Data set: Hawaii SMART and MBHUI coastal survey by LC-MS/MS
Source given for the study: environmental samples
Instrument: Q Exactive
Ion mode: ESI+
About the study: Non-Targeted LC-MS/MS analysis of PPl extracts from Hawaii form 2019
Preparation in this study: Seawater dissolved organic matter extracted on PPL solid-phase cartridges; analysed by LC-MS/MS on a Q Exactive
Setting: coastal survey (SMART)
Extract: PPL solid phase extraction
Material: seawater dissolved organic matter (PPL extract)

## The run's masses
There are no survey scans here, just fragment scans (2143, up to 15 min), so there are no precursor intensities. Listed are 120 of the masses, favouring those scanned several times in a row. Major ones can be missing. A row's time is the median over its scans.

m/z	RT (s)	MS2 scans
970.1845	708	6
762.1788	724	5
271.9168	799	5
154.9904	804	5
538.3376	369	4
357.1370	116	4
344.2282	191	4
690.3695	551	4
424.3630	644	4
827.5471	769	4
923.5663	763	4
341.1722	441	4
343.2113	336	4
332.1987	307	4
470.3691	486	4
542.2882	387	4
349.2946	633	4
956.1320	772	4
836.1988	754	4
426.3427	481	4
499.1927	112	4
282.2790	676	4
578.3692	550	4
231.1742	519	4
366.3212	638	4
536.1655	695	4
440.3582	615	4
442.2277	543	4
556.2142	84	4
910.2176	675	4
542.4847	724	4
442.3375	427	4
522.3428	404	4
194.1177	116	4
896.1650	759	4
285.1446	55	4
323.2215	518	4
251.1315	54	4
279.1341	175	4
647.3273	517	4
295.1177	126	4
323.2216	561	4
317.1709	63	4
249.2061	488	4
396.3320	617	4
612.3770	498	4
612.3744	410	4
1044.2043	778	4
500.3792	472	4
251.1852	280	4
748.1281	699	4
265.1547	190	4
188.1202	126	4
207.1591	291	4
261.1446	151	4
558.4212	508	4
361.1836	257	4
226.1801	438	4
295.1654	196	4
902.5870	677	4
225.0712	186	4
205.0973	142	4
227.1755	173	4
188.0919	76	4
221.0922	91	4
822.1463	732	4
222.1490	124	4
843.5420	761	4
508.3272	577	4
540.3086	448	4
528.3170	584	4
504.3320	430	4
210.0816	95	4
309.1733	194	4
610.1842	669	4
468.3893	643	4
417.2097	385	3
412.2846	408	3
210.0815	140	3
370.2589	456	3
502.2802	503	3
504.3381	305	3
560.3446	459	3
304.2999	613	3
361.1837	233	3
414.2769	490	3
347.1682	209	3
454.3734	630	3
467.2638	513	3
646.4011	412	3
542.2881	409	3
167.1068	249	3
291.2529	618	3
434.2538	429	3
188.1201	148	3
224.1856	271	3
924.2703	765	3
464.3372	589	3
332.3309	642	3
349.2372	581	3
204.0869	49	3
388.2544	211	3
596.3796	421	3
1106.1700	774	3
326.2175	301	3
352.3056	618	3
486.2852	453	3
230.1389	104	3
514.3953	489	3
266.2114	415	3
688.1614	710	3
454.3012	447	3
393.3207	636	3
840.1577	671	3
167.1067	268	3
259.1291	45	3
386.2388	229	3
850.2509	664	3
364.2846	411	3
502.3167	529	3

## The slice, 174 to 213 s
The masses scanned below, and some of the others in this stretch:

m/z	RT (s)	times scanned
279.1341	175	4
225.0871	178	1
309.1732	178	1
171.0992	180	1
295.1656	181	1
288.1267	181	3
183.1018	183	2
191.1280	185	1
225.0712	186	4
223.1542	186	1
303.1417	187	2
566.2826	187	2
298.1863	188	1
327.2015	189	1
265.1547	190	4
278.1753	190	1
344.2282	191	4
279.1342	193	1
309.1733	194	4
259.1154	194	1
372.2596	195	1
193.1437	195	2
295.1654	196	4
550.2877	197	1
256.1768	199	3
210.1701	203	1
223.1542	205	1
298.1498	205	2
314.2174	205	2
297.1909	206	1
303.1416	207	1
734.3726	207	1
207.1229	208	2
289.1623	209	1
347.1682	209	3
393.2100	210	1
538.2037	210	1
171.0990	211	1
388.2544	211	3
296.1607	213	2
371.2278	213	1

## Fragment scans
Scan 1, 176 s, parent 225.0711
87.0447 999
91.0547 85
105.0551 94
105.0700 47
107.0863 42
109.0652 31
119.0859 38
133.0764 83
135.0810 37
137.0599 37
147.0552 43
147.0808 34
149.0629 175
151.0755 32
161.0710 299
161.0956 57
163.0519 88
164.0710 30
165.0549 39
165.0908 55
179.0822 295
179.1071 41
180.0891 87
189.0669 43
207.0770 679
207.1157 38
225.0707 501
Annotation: By mass alone: 161.0710 C9H9N2O+, 133.0764 C8H9N2+, 91.0547 C7H7+, 87.0447 C4H7O2+. No formula scored well. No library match.

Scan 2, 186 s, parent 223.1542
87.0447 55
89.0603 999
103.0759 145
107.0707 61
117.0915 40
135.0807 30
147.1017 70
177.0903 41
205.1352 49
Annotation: Ion C10H23O5+, likely [M+H]+ of C10H22O5; structure open. (p = 0.98). Likely class: Organooxygen compounds.
Chance of each structure for C10H22O5 [M+H]+: CC(O)COC(C)COCCOCCO (in silico) 0.16; 2-[2-[2-(2-hydroxyethoxy)ethoxy]propoxy]propan-1-ol, CC(CO)OCC(C)OCCOCCO 0.08; CC(CO)OC(C)COCCOCCO (in silico) 0.03; not listed 0.73
Peaks: 87.0447 C4H7O2+; 89.0603 C4H9O2+; 103.0759 C5H11O2+; 107.0707 C4H11O3+; 147.1017 C7H15O3+ (C3H8O2 lost)

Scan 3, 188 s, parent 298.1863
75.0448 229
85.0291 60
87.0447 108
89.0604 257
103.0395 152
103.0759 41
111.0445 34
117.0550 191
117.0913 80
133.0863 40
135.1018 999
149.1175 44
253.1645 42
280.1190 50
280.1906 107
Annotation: Ion C12H28NO7+, likely [M+NH4]+ of C12H24O7; structure open. (p = 0.97).
Peaks: 75.0448 C3H7O2+; 85.0291 C4H5O2+; 87.0447 C4H7O2+; 89.0604 C4H9O2+; 103.0395 C4H7O3+; 103.0759 C5H11O2+; 117.0550 C5H9O3+; 117.0913 C6H13O2+; 135.1018 C6H15O3+; 149.1175 C7H17O3+; 253.1645 C11H25O6+ (CH3NO lost)

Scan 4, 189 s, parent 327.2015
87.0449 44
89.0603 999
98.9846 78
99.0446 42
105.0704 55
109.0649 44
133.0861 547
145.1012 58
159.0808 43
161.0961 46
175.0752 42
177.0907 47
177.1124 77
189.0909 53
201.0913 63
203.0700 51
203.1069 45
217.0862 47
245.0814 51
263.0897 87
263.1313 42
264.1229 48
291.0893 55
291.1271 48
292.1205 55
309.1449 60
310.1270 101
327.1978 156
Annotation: [M+H]+ of C14H30O8; a weak lead is heptaethylene glycol, OCCOCCOCCOCCOCCOCCOCCO or something close to it. (p = 0.68).
Chance of each structure for C14H30O8 [M+H]+: heptaethylene glycol, OCCOCCOCCOCCOCCOCCOCCO 0.14; not listed 0.86
Peaks: 87.0449 C4H7O2+; 89.0603 C4H9O2+; 99.0446 C5H7O2+; 105.0704 C8H9+; 109.0649 C7H9O+; 133.0861 C6H13O3+; 145.1012 C11H13+; 159.0808 C11H11O+; 161.0961 C11H13O+; 175.0752 C11H11O2+; 177.0907 C11H13O2+; 177.1124 C8H17O4+

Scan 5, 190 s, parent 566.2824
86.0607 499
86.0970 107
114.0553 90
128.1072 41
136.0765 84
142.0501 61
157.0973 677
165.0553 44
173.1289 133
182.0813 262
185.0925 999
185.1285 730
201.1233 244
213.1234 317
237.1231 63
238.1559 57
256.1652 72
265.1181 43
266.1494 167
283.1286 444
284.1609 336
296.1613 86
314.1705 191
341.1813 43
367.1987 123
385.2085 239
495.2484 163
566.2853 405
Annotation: Ion C26H40N5O9+, likely [M+H]+ of C26H39N5O9; structure open. (p = 1.00). Likely class: Polypeptides.
Peaks: 86.0607 C4H8NO+; 86.0970 C5H12N+; 114.0553 C5H8NO2+; 128.1072 C7H14NO+; 136.0765 C8H10NO+; 142.0501 C6H8NO3+; 157.0973 C7H13N2O2+; 165.0553 C9H9O3+; 173.1289 C8H17N2O2+; 182.0813 C9H12NO3+; 185.0925 C8H13N2O3+; 185.1285 C9H17N2O2+; 201.1233 C9H17N2O3+; 213.1234 C10H17N2O3+; 237.1231 C12H17N2O3+; 238.1559 C12H20N3O2+; 265.1181 C13H17N2O4+; 284.1609 C13H22N3O4+; 296.1613 C14H22N3O4+; 341.1813 C14H29O9+; 367.1987 C17H27N4O5+; 385.2085 C17H29N4O6+; 566.2853 precursor

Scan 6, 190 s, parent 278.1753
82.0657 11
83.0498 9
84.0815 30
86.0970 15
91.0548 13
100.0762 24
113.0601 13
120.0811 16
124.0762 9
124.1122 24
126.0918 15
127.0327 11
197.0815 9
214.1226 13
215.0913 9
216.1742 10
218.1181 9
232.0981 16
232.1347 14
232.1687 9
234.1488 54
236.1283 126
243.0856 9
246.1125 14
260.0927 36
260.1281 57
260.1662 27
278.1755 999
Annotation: Ion C16H24NO3+, likely [M+H]+ of C16H23NO3; structure open. (p = 0.76).
Chance of each structure for C16H23NO3 [M+H]+: Grandisine A, CC1CC(=O)C2=C(O1)C1C(CCN3CCCC13)OC2C 0.18; CC1CC2=C(C(=O)C3C(CCN4CCCC34)O2)C(C)O1 0.08; not listed 0.74
Peaks: 82.0657 C5H8N+; 83.0498 C5H7O+; 84.0815 C5H10N+; 86.0970 C5H12N+; 91.0548 C7H7+; 100.0762 C5H10NO+; 113.0601 C6H9O2+; 120.0811 C8H10N+; 124.0762 C7H10NO+; 124.1122 C8H14N+; 126.0918 C7H12NO+; 214.1226 C14H16NO+; 218.1181 C13H16NO2+ (C3H8O lost); 232.1347 C14H18NO2+ (C2H6O lost); 234.1488 C14H20NO2+ (C2H4O lost); 236.1283 C13H18NO3+ (C3H6 lost); 278.1755 precursor

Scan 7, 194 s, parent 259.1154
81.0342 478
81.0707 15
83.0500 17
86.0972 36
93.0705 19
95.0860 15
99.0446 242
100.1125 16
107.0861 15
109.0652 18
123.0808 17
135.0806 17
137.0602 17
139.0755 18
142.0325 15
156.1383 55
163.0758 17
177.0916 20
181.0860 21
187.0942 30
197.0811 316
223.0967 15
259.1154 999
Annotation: Ion formula probably C10H20NaO6+. This ion alone may not settle the call. (p = 0.88).
Peaks: 81.0342 C5H5O+; 99.0446 C5H7O2+; 181.0860 C10H13O3+; 187.0942 C7H16NaO4+ (C3H4O2 lost); 259.1154 precursor

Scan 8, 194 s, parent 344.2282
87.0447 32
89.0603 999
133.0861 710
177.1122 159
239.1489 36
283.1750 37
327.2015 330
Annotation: Comes out with scan 4, and together they fit one molecule, C14H30O8, as [M+H]+ there and [M+NH4]+ here. Best structure, with high confidence: heptaethylene glycol, OCCOCCOCCOCCOCCOCCOCCO (C14H30O8, [M+NH4]+). (p = 0.96). Likely class: Organooxygen compounds.
Chance of each structure for C14H30O8 [M+NH4]+: heptaethylene glycol, OCCOCCOCCOCCOCCOCCOCCO 0.96; not listed 0.04
Peaks: 89.0603 C4H9O2+ from *CCOCCO; 133.0861 C6H13O3+ from *CCOCCOCCO; 177.1122 C8H17O4+ from *CCOCCOCCOCCO; 327.2015 C14H31O8+ (NH3 lost)

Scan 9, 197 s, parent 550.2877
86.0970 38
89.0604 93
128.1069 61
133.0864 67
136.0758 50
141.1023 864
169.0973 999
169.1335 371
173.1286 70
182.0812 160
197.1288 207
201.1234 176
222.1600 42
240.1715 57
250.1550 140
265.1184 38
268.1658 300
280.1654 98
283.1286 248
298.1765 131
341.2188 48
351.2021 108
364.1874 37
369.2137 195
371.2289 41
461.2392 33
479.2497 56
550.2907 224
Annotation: Ion C26H40N5O8+, likely [M+H]+ of C26H39N5O8; structure open. (p = 0.99). Likely class: Polypeptides.
Chance of each structure for C26H39N5O8 [M+H]+: CC(N)C(=O)N1CCCC1C(=O)NC(C(=O)NC(C(=O)NC(Cc1ccc(O)cc1)C(=O)O)C(C)O)C(C)C (in silico) 0.16; not listed 0.84
Peaks: 89.0604 C4H9O2+; 128.1069 C7H14NO+; 133.0864 C6H13O3+; 136.0758 C8H10NO+; 141.1023 C7H13N2O+; 169.0973 C8H13N2O2+; 169.1335 C9H17N2O+; 173.1286 C8H17N2O2+; 182.0812 C9H12NO3+; 197.1288 C10H17N2O2+; 201.1234 C9H17N2O3+; 222.1600 C12H20N3O+; 240.1715 C12H22N3O2+; 250.1550 C13H20N3O2+; 268.1658 C13H22N3O3+; 280.1654 C14H22N3O3+; 298.1765 C14H24N3O4+; 351.2021 C16H31O8+; 369.2137 C17H29N4O5+; 371.2289 C17H31N4O5+; 479.2497 C23H35N4O7+ (C3H5NO lost); 550.2907 precursor

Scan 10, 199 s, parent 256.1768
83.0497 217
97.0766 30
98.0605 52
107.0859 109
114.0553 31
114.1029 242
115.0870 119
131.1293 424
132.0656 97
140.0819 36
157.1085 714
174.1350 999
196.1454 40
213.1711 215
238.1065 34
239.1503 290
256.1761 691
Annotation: Ion C11H22N5O2+, likely [M+H]+ of C11H21N5O2; structure open. (p = 0.88).
Chance of each structure for C11H21N5O2 [M+H]+: CC(C)=CC(=O)NC(=N)NCCCCNC(N)=O (in silico) 0.19; not listed 0.81
Peaks: 83.0497 C5H7O+; 98.0605 C5H8NO+; 107.0859 C8H11+; 114.1029 C5H12N3+; 115.0870 C5H11N2O+; 131.1293 C5H15N4+; 157.1085 C6H13N4O+ (C5H9NO lost); 174.1350 C6H16N5O+ (C5H6O lost); 213.1711 C10H21N4O+ (HNCO lost); 239.1503 C11H19N4O2+ (NH3 lost); 256.1761 precursor

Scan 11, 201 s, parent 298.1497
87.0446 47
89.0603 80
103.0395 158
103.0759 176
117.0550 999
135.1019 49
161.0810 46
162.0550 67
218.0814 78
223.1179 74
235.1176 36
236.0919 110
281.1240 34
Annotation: Tentatively COC(=O)COCCOCCOCCOCC(=O)O (C11H20O8, [M+NH4]+). (p = 0.56). Likely class: Carboxylic acids and derivatives.
Chance of each structure for C11H20O8 [M+NH4]+: COC(=O)COCCOCCOCCOCC(=O)O 0.56; not listed 0.44
Peaks: 87.0446 C4H7O2+; 89.0603 C4H9O2+; 103.0395 C4H7O3+; 103.0759 C5H11O2+; 117.0550 C5H9O3+; 135.1019 C6H15O3+; 161.0810 C7H13O4+; 162.0550 C9H8NO2+; 223.1179 C9H19O6+ (C2H5NO2 lost)

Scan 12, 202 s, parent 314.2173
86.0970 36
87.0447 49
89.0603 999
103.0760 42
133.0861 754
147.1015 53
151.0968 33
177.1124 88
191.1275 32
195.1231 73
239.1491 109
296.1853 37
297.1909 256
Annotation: Ion C13H32NO7+, likely [M+NH4]+ of C13H28O7; structure open. (p = 0.99).
Peaks: 87.0447 C4H7O2+; 89.0603 C4H9O2+; 103.0760 C5H11O2+; 133.0861 C6H13O3+; 147.1015 C7H15O3+; 195.1231 C8H19O5+; 239.1491 C10H23O6+ (C3H9NO lost); 297.1909 C13H29O7+ (NH3 lost)

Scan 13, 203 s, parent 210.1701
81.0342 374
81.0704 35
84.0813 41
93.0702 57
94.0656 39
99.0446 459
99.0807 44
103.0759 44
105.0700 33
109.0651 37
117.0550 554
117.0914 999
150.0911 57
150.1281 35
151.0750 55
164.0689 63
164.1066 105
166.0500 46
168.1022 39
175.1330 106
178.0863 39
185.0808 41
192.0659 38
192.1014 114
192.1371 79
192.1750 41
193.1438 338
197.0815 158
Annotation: Ion C9H24NO4+, likely [M+NH4]+ of C9H20O4; structure open. (p = 0.91). Likely class: Organooxygen compounds.
Peaks: 81.0342 C5H5O+; 93.0702 C7H9+; 99.0446 C5H7O2+; 99.0807 C6H11O+; 103.0759 C5H11O2+; 117.0914 C6H13O2+; 175.1330 C9H19O3+ (H2O + NH3 lost); 193.1438 C9H21O4+ (NH3 lost)

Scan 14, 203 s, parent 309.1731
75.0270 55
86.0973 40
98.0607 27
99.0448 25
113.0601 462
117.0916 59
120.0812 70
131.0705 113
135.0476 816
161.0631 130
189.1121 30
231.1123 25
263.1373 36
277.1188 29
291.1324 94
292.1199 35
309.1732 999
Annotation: Ion formula probably C14H29O5S+. (p = 0.59).
Peaks: 75.0270 C3H7S+; 113.0601 C6H9O2+; 117.0916 C6H13O2+; 131.0705 C6H11O3+; 135.0476 C5H11O2S+; 161.0631 C7H13O2S+; 309.1732 precursor

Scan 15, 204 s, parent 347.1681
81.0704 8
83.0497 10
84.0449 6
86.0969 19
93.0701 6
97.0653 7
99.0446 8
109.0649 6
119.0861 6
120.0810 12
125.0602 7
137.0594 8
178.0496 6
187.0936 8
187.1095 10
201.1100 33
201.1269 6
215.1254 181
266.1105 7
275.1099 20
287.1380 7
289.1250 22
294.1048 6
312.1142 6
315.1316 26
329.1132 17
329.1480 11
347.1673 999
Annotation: Neutral losses: C5H8O4 to 215.1254, C6H10O4 to 201.1100. By mass alone: 120.0810 C8H10N+, 86.0969 C5H12N+, 83.0497 C5H7O+. No formula scored well. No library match.

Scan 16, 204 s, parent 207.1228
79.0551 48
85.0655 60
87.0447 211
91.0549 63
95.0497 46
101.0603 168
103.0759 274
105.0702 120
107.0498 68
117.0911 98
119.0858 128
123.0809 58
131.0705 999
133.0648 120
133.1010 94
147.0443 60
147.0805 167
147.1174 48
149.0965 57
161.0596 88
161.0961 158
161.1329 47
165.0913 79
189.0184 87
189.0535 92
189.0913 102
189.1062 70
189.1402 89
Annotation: Ion formula probably C9H19O5+. (p = 0.79).
Chance of each structure for C9H18O5 [M+H]+: 2-(2-hydroxypropoxy)propyl 2-hydroxypropanoate, CC(O)COC(C)COC(=O)C(C)O 0.13; CC(O)COCC(C)OC(=O)C(C)O (in silico) 0.05; not listed 0.82
Peaks: 79.0551 C6H7+; 85.0655 C5H9O+; 87.0447 C4H7O2+; 91.0549 C7H7+; 95.0497 C6H7O+; 101.0603 C5H9O2+; 103.0759 C5H11O2+; 105.0702 C8H9+; 107.0498 C7H7O+; 117.0911 C6H13O2+ (C3H6O3 lost); 123.0809 C8H11O+; 131.0705 C6H11O3+ (C3H8O2 lost)

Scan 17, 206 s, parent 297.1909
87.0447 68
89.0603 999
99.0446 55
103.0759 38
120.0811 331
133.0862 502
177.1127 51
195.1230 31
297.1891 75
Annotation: Elutes with scan 12, and together they fit one molecule, C13H28O7, as [M+NH4]+ there and [M+H]+ here. From this scan alone: By mass alone: 133.0862 C6H13O3+, 120.0811 C8H10N+, 89.0603 C4H9O2+, 87.0447 C4H7O2+. Often a marker: 133.0862 (polyethylene glycol unit), 120.0811 (phenylalanine immonium), 89.0603 (polyethylene glycol unit); isomers are possible. No formula scored well. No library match.

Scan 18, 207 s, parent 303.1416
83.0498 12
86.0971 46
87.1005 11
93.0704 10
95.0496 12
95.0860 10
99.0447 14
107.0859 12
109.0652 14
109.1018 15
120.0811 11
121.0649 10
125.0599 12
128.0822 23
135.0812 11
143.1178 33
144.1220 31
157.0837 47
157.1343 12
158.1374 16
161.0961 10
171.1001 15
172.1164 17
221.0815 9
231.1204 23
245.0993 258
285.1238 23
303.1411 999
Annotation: Neutral losses: C6H10O4 to 157.0837. By mass alone: 143.1178 C7H15N2O+, 128.0822 C5H10N3O+, 109.1018 C8H13+, 109.0652 C7H9O+, 99.0447 C5H7O2+, 86.0971 C5H12N+. Often a marker: 86.0971 (leucine or isoleucine immonium); isomers are possible. No formula scored well. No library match.

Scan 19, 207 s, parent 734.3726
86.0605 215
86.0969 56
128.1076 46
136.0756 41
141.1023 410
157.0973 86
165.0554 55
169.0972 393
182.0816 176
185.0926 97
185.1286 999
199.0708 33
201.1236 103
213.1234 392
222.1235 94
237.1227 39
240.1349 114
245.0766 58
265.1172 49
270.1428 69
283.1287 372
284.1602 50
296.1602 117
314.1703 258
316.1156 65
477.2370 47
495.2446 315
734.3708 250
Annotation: By mass alone: 169.0972 C8H13N2O2+, 157.0973 C7H13N2O2+, 141.1023 C7H13N2O+, 86.0969 C5H12N+, 86.0605 C4H8NO+. No formula scored well. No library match.

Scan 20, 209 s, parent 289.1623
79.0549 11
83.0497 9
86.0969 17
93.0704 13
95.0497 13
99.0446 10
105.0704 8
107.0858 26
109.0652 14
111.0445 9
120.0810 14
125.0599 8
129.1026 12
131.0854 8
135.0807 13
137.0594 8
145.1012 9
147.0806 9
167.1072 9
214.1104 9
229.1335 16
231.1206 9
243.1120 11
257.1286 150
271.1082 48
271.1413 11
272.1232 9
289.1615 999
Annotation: By mass alone: 145.1012 C11H13+, 135.0807 C9H11O+, 131.0854 C10H11+, 129.1026 C6H13N2O+, 120.0810 C8H10N+, 109.0652 C7H9O+, 107.0858 C8H11+, 105.0704 C8H9+, 95.0497 C6H7O+, 93.0704 C7H9+, 86.0969 C5H12N+, 83.0497 C5H7O+. No formula scored well. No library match.

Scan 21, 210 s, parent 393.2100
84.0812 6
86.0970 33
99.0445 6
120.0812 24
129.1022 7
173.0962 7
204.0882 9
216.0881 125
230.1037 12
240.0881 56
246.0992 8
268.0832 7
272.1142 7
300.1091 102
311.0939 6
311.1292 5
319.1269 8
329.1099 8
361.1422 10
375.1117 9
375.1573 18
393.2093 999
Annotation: By mass alone: 129.1022 C6H13N2O+, 120.0812 C8H10N+, 86.0970 C5H12N+. Often a marker: 120.0812 (phenylalanine immonium), 86.0970 (leucine or isoleucine immonium); isomers are possible. No formula scored well. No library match.

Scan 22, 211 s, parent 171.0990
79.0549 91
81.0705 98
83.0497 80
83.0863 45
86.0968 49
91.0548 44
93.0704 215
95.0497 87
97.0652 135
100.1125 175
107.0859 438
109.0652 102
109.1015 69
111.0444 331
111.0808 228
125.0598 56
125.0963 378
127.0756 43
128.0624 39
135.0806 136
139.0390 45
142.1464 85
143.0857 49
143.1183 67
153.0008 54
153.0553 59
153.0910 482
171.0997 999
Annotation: Ion formula probably C5H11N6O+. The call may need more than this one scan.

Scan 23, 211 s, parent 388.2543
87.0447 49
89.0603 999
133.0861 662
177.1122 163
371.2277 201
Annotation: Best structure, with high confidence: Octaethylene glycol, OCCOCCOCCOCCOCCOCCOCCOCCO (C16H34O9, [M+NH4]+). (p = 0.90). Likely class: Organooxygen compounds.
Chance of each structure for C16H34O9 [M+NH4]+: Octaethylene glycol, OCCOCCOCCOCCOCCOCCOCCOCCO 0.90; not listed 0.10
Peaks: 87.0447 C4H7O2+; 89.0603 C4H9O2+ from *CCOCCO; 133.0861 C6H13O3+ from *CCOCCOCCO; 177.1122 C8H17O4+ from *CCOCCOCCOCCO; 371.2277 C16H35O9+ (NH3 lost)

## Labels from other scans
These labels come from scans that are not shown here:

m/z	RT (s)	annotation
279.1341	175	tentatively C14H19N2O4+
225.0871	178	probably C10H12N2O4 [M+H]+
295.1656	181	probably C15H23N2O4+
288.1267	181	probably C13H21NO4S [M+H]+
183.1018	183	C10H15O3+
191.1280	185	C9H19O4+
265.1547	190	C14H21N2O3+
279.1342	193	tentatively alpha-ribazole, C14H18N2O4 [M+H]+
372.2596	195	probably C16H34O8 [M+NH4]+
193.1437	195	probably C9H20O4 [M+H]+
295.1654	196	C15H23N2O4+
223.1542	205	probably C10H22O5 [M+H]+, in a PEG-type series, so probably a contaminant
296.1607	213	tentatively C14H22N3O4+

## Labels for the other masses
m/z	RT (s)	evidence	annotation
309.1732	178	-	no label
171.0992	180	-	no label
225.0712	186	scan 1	no label
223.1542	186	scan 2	probably C10H22O5 [M+H]+
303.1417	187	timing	probably [M+Na]+ of the molecule that gives 298.1863 (C12H24O7)
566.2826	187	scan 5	probably C26H39N5O9 [M+H]+
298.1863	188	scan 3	probably C12H24O7 [M+NH4]+
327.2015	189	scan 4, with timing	probably [M+H]+ of the molecule that gives 344.2282 (heptaethylene glycol), usually a lab contaminant
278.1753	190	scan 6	probably C16H23NO3 [M+H]+
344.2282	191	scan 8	heptaethylene glycol, C14H30O8 [M+NH4]+, usually a lab contaminant
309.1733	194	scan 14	tentatively C14H29O5S+
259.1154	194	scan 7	tentatively C10H20NaO6+
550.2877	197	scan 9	probably C26H39N5O8 [M+H]+
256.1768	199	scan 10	probably C11H21N5O2 [M+H]+
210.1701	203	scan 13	probably C9H20O4 [M+NH4]+
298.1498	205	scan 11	tentatively COC(=O)COCCOCCOCCOCC(=O)O, C11H20O8 [M+NH4]+, usually a lab contaminant
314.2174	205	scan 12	probably C13H28O7 [M+NH4]+
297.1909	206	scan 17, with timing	probably [M+H]+ of the molecule that gives 314.2174 (C13H28O7)
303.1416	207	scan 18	no label
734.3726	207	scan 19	no label
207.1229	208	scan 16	tentatively C9H19O5+
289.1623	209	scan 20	no label
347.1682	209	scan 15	no label
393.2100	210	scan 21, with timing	probably [M+Na]+ of the molecule that gives 388.2544 (Octaethylene glycol), usually a lab contaminant
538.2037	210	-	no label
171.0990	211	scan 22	tentatively C5H11N6O+
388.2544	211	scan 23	Octaethylene glycol, C16H34O9 [M+NH4]+, usually a lab contaminant
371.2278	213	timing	probably [M+H]+ of the molecule that gives 388.2544 (Octaethylene glycol), usually a lab contaminant

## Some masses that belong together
- At 188 s, 2 masses probably come from one molecule, C12H24O7: 298.1863 [M+NH4]+ and 303.1417 [M+Na]+.
- At 191 s, 2 masses probably come from one molecule, heptaethylene glycol (C14H30O8), usually a lab contaminant: 344.2282 [M+NH4]+ and 327.2015 [M+H]+.
- At 205 s, 2 masses probably come from one molecule, C13H28O7: 314.2174 [M+NH4]+ and 297.1909 [M+H]+.
- At 211 s, 3 masses probably come from one molecule, Octaethylene glycol (C16H34O9), usually a lab contaminant: 388.2544 [M+NH4]+, 371.2278 [M+H]+ and 393.2100 [M+Na]+.